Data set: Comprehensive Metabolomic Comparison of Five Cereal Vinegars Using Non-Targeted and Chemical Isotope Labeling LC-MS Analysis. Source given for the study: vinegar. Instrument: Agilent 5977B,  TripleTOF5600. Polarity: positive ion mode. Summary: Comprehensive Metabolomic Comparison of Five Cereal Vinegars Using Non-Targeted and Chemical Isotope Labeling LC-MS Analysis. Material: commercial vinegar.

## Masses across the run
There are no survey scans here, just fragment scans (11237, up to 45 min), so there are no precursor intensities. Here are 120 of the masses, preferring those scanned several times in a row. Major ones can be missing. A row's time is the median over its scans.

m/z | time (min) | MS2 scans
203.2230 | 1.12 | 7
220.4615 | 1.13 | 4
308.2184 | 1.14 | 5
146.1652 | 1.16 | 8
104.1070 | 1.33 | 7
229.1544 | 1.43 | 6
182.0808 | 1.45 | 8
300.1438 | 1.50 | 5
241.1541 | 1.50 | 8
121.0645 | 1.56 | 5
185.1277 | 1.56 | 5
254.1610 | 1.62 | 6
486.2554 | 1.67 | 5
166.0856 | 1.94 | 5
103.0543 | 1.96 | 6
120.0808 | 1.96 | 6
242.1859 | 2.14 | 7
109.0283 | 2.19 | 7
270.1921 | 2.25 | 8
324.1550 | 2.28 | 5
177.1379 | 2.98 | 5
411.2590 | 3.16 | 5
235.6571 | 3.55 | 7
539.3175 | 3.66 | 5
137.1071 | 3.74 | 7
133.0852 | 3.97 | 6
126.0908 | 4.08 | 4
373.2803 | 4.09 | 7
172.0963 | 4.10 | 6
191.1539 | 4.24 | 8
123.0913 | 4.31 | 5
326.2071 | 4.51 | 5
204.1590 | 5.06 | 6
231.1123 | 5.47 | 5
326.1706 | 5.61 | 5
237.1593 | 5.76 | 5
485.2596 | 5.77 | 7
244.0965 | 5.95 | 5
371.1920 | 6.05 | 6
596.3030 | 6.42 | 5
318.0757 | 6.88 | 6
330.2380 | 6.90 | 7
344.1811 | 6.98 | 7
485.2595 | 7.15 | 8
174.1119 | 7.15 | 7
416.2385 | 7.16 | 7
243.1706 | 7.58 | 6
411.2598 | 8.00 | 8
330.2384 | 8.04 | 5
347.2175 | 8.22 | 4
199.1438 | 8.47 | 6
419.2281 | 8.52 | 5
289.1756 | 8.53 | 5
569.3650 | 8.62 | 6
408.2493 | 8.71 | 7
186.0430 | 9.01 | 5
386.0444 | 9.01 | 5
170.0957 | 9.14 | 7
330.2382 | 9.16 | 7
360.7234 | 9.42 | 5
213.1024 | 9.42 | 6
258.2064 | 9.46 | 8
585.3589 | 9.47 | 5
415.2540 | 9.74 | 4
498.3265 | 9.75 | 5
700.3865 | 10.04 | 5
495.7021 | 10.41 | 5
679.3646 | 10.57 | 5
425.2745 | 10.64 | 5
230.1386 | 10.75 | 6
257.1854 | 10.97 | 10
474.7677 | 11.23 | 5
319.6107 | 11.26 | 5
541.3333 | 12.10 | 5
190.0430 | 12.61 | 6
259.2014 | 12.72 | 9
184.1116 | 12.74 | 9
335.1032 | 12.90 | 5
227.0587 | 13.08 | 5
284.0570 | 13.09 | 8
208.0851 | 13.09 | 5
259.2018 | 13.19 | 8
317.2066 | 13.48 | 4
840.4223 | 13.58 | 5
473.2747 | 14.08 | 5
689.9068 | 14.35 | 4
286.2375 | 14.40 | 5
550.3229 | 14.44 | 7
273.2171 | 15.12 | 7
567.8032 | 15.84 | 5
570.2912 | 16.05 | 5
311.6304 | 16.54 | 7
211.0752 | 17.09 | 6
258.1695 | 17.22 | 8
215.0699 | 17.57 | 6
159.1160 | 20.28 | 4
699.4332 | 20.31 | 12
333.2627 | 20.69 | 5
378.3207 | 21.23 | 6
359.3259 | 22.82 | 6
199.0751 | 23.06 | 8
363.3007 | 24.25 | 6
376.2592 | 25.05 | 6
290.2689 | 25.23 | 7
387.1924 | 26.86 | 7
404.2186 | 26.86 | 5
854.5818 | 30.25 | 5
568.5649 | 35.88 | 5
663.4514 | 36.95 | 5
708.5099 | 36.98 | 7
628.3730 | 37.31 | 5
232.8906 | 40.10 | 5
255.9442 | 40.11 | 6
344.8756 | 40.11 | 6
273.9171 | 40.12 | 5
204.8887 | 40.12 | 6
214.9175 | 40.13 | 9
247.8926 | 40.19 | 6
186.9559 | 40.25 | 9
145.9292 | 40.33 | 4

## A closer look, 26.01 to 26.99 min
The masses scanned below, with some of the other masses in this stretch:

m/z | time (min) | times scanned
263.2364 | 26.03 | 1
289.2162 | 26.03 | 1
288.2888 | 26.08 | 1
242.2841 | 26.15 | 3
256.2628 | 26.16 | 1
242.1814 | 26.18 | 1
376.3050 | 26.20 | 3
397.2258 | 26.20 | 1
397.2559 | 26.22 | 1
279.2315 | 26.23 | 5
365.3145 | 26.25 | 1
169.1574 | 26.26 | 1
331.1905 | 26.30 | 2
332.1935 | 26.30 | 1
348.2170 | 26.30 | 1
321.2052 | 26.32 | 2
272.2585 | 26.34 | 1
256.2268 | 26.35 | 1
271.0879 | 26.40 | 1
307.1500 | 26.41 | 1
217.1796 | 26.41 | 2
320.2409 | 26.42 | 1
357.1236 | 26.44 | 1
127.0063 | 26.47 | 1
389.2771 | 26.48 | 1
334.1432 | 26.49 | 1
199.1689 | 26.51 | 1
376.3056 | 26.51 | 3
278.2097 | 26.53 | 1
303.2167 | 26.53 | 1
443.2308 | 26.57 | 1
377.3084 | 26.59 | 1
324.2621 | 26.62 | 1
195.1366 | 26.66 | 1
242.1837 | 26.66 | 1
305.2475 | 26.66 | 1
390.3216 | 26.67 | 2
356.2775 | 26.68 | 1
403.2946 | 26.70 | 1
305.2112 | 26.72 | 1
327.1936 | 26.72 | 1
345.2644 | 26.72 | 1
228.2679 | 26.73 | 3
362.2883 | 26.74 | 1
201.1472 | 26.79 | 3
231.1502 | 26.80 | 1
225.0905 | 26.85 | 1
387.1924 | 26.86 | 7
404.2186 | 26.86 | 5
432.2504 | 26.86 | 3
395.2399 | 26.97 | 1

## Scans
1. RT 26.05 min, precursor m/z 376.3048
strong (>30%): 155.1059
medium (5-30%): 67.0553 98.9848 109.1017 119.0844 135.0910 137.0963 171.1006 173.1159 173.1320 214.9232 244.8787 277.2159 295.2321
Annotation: Composition C20H42NO5+; not identified further.
Peak formulas, by exact mass:
67.0553 C5H7+
109.1017 C8H13+
137.0963 C9H13O+
155.1059 C9H15O2+
173.1320 C13H17+
277.2159 C18H29O2+

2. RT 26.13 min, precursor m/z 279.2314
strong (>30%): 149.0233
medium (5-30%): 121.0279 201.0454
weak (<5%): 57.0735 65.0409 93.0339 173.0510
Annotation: Tentative composition C18H31O2+. This spectrum alone may not be enough to confirm it. Much of the strong signal is not assigned to this ion.

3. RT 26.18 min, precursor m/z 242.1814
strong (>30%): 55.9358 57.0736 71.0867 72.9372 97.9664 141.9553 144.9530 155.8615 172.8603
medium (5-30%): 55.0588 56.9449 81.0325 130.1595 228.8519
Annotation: No annotation.

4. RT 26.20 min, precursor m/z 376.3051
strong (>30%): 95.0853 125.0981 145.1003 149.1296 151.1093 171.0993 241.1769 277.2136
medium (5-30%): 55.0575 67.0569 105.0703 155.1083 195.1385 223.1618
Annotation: Tentative composition C20H42NO5+. Much of the strong signal is not assigned to this ion.

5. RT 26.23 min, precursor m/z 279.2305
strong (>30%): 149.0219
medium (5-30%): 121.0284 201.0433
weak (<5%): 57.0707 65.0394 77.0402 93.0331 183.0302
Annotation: Tentative composition C18H31O2+. Possibly formed in the source. Much of the strong signal is not assigned to this ion.

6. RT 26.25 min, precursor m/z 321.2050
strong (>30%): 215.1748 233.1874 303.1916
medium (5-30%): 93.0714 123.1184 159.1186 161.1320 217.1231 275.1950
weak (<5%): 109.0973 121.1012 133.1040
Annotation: Tentative composition C19H29O4+. Much of the strong signal is not assigned to this ion.

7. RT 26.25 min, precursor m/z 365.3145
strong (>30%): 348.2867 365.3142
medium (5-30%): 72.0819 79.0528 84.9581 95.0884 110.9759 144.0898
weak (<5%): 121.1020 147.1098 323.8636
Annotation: Composition C22H41N2O2+; not identified further. This scan alone may not settle the call.

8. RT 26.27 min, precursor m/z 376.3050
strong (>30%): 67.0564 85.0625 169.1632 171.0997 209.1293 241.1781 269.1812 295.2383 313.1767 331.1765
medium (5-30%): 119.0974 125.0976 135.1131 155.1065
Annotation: Tentative composition C20H42NO5+. This scan alone may not settle the call. Much of the strong signal is not assigned to this ion.

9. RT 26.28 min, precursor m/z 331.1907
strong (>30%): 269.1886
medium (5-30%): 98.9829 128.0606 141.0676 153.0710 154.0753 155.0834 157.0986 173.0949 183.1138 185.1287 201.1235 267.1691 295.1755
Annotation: Tentative composition C20H27O4+. Another ion of the same compound would help confirm this.

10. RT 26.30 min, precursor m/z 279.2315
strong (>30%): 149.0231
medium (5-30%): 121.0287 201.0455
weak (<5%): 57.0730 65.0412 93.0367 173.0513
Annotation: Tentative composition C18H31O2+. This spectrum alone may not be enough to confirm it. Much of the strong signal is not assigned to this ion.

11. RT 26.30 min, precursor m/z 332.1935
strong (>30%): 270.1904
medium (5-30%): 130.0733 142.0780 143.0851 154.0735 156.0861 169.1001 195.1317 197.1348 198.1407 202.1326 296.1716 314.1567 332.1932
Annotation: Unknown.

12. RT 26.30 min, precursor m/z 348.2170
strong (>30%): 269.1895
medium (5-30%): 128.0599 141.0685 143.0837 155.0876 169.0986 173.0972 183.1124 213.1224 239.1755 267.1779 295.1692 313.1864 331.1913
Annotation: C20H30NO4+; most likely C20H26O4 as [M+NH4]+. No structure assigned.
Peak formulas, by exact mass:
173.0972 C12H13O+ (C8H17NO3 lost)
269.1895 C19H25O+ (CH5NO3 lost)
295.1692 C20H23O2+ (2 H2O + NH3 lost)
331.1913 C20H27O4+ (NH3 lost)

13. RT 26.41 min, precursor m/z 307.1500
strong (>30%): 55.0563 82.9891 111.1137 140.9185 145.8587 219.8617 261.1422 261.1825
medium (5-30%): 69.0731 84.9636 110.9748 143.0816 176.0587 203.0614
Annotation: By mass alone: 143.0816 C6H11N2O2+.

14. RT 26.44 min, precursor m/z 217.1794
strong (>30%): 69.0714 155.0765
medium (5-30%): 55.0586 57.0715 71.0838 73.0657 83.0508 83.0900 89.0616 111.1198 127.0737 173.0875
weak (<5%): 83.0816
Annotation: Composition C12H25O3+; not identified further. This scan alone may not settle the call.

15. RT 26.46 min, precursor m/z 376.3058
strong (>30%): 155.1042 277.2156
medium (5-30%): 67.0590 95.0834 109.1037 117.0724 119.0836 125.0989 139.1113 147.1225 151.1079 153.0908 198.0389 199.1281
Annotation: Tentative composition C20H42NO5+. Much of the strong signal is not assigned to this ion.

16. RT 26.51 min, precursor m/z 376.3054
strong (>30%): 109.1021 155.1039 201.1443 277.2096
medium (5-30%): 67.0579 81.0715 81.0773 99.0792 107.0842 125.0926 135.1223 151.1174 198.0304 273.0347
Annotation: Tentative composition C20H42NO5+. Much of the strong signal is not assigned to this ion.

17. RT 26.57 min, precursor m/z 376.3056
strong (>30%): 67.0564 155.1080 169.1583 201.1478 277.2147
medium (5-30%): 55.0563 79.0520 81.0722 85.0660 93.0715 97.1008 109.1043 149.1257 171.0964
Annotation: Tentative composition C20H42NO5+. This scan alone may not settle the call.

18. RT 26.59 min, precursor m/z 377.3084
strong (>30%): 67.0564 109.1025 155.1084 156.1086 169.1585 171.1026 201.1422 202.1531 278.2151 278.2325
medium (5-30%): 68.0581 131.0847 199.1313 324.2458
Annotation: Tentative composition C20H42NO5+. The selected precursor is its M+1 isotope peak.

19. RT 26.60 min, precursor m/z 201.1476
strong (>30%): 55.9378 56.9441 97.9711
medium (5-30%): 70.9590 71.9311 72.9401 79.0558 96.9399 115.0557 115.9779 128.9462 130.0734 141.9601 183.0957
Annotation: Likely inorganic or metal-containing ion. This scan alone may not settle the call.

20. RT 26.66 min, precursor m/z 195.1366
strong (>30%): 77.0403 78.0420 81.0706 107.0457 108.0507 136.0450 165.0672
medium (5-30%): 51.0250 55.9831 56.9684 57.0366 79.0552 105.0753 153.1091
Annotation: No confident match or formula.

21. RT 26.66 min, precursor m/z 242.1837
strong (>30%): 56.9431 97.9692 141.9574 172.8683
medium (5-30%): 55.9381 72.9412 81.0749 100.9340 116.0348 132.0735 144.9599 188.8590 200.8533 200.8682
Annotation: Not annotated.

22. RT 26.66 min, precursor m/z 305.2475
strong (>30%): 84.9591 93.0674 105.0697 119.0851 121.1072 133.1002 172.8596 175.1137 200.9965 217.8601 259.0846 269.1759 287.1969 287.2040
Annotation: Composition C20H33O2+; not identified further.

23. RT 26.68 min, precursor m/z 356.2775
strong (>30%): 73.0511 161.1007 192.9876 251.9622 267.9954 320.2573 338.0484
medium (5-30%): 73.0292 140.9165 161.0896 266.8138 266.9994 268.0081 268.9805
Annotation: Losses from the precursor: 2 H2O to 320.2573. By mass alone: 73.0292 C3H5O2+.

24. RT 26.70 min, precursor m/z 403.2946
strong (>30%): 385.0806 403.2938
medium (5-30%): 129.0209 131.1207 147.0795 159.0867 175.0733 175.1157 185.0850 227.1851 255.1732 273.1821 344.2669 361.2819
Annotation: Tentative composition C24H39N2O3+.

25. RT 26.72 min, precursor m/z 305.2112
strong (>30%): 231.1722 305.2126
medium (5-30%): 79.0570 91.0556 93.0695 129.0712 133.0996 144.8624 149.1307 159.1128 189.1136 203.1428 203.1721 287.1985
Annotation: By mass alone: 129.0712 C10H9+, 93.0695 C7H9+.

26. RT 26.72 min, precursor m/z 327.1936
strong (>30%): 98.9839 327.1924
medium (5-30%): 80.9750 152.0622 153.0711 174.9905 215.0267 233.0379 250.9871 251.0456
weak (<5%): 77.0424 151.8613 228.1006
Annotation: Tentative composition C19H28NaO3+.
Peak formulas, by exact mass:
152.0622 C12H8+•
153.0711 C12H9+
327.1924 precursor

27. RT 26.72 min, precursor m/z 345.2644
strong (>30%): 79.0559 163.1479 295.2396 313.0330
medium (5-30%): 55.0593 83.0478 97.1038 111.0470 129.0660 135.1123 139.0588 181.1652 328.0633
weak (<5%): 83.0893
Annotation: By mass alone: 135.1123 C5H15N2O2+, 129.0660 C5H9N2O2+.

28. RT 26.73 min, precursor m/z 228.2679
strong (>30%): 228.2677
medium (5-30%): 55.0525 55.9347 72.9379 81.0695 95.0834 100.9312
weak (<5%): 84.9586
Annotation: Tentative composition C15H34N+.

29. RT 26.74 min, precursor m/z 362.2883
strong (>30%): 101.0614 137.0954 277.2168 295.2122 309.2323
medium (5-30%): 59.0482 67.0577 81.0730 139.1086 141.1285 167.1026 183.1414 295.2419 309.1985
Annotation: Tentative composition C19H40NO5+. This scan alone may not settle the call.

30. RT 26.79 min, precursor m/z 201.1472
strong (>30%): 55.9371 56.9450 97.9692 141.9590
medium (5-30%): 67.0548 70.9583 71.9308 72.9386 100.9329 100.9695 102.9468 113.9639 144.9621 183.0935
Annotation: Likely inorganic or metal-containing ion.

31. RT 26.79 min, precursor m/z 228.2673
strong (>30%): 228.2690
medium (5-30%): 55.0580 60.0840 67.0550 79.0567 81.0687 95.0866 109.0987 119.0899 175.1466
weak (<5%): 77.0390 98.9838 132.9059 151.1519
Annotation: Tentative composition C15H34N+.

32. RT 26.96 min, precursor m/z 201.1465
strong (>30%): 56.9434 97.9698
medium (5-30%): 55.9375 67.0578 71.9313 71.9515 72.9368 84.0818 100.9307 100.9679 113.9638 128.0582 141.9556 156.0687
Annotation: Likely inorganic or metal-containing ion.

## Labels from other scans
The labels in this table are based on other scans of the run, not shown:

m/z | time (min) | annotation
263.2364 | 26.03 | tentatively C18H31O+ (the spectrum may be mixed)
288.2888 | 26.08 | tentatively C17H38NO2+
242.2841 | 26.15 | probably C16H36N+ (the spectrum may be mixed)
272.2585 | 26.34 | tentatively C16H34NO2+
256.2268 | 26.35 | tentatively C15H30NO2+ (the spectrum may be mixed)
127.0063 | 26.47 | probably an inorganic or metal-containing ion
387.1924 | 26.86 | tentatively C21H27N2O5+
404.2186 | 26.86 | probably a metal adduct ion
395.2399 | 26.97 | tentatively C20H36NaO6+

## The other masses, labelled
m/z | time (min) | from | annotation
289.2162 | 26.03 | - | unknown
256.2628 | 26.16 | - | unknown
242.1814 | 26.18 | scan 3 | unknown
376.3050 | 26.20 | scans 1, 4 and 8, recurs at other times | C20H42NO5+ (perhaps background, or a peak's tail)
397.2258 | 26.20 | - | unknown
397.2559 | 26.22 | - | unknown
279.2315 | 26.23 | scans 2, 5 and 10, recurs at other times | tentatively C18H31O2+ (the spectrum may be mixed) (perhaps background, or a peak's tail)
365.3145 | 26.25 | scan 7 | probably C22H41N2O2+
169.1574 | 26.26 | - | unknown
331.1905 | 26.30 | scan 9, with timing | probably [M+H]+ of the molecule that gives 348.2170 (C20H26O4)
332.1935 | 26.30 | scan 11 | unknown
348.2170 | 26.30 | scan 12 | probably C20H26O4 [M+NH4]+
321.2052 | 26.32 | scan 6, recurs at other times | tentatively C19H29O4+ (the spectrum may be mixed) (perhaps background, or a peak's tail)
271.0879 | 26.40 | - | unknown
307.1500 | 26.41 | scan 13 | unknown
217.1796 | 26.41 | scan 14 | probably C12H25O3+
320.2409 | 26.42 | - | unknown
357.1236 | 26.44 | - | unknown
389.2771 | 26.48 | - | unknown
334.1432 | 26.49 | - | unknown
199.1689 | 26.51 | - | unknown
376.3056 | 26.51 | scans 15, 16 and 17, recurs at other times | tentatively C20H42NO5+ (the spectrum may be mixed) (perhaps background, or a peak's tail)
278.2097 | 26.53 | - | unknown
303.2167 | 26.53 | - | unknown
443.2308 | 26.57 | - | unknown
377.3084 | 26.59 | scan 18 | perhaps an isotope peak of C20H42NO5+
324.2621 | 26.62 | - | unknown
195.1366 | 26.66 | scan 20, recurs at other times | unknown (perhaps background, or a peak's tail)
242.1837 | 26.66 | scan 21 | unknown
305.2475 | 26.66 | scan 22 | probably C20H33O2+
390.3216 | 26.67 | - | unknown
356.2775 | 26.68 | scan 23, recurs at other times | unknown (perhaps background, or a peak's tail)
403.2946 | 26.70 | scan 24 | tentatively C24H39N2O3+
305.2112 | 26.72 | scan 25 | unknown
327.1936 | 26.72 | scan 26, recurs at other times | tentatively C19H28NaO3+ (perhaps background, or a peak's tail)
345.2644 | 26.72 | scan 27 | unknown
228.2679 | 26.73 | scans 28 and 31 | tentatively C15H34N+
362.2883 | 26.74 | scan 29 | tentatively C19H40NO5+
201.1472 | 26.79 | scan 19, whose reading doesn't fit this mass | unknown
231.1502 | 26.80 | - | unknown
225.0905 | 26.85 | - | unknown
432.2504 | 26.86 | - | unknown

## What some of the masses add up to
- At 26.30 min, 2 masses probably come from one molecule, C20H26O4: 348.2170 [M+NH4]+ and 331.1905 [M+H]+.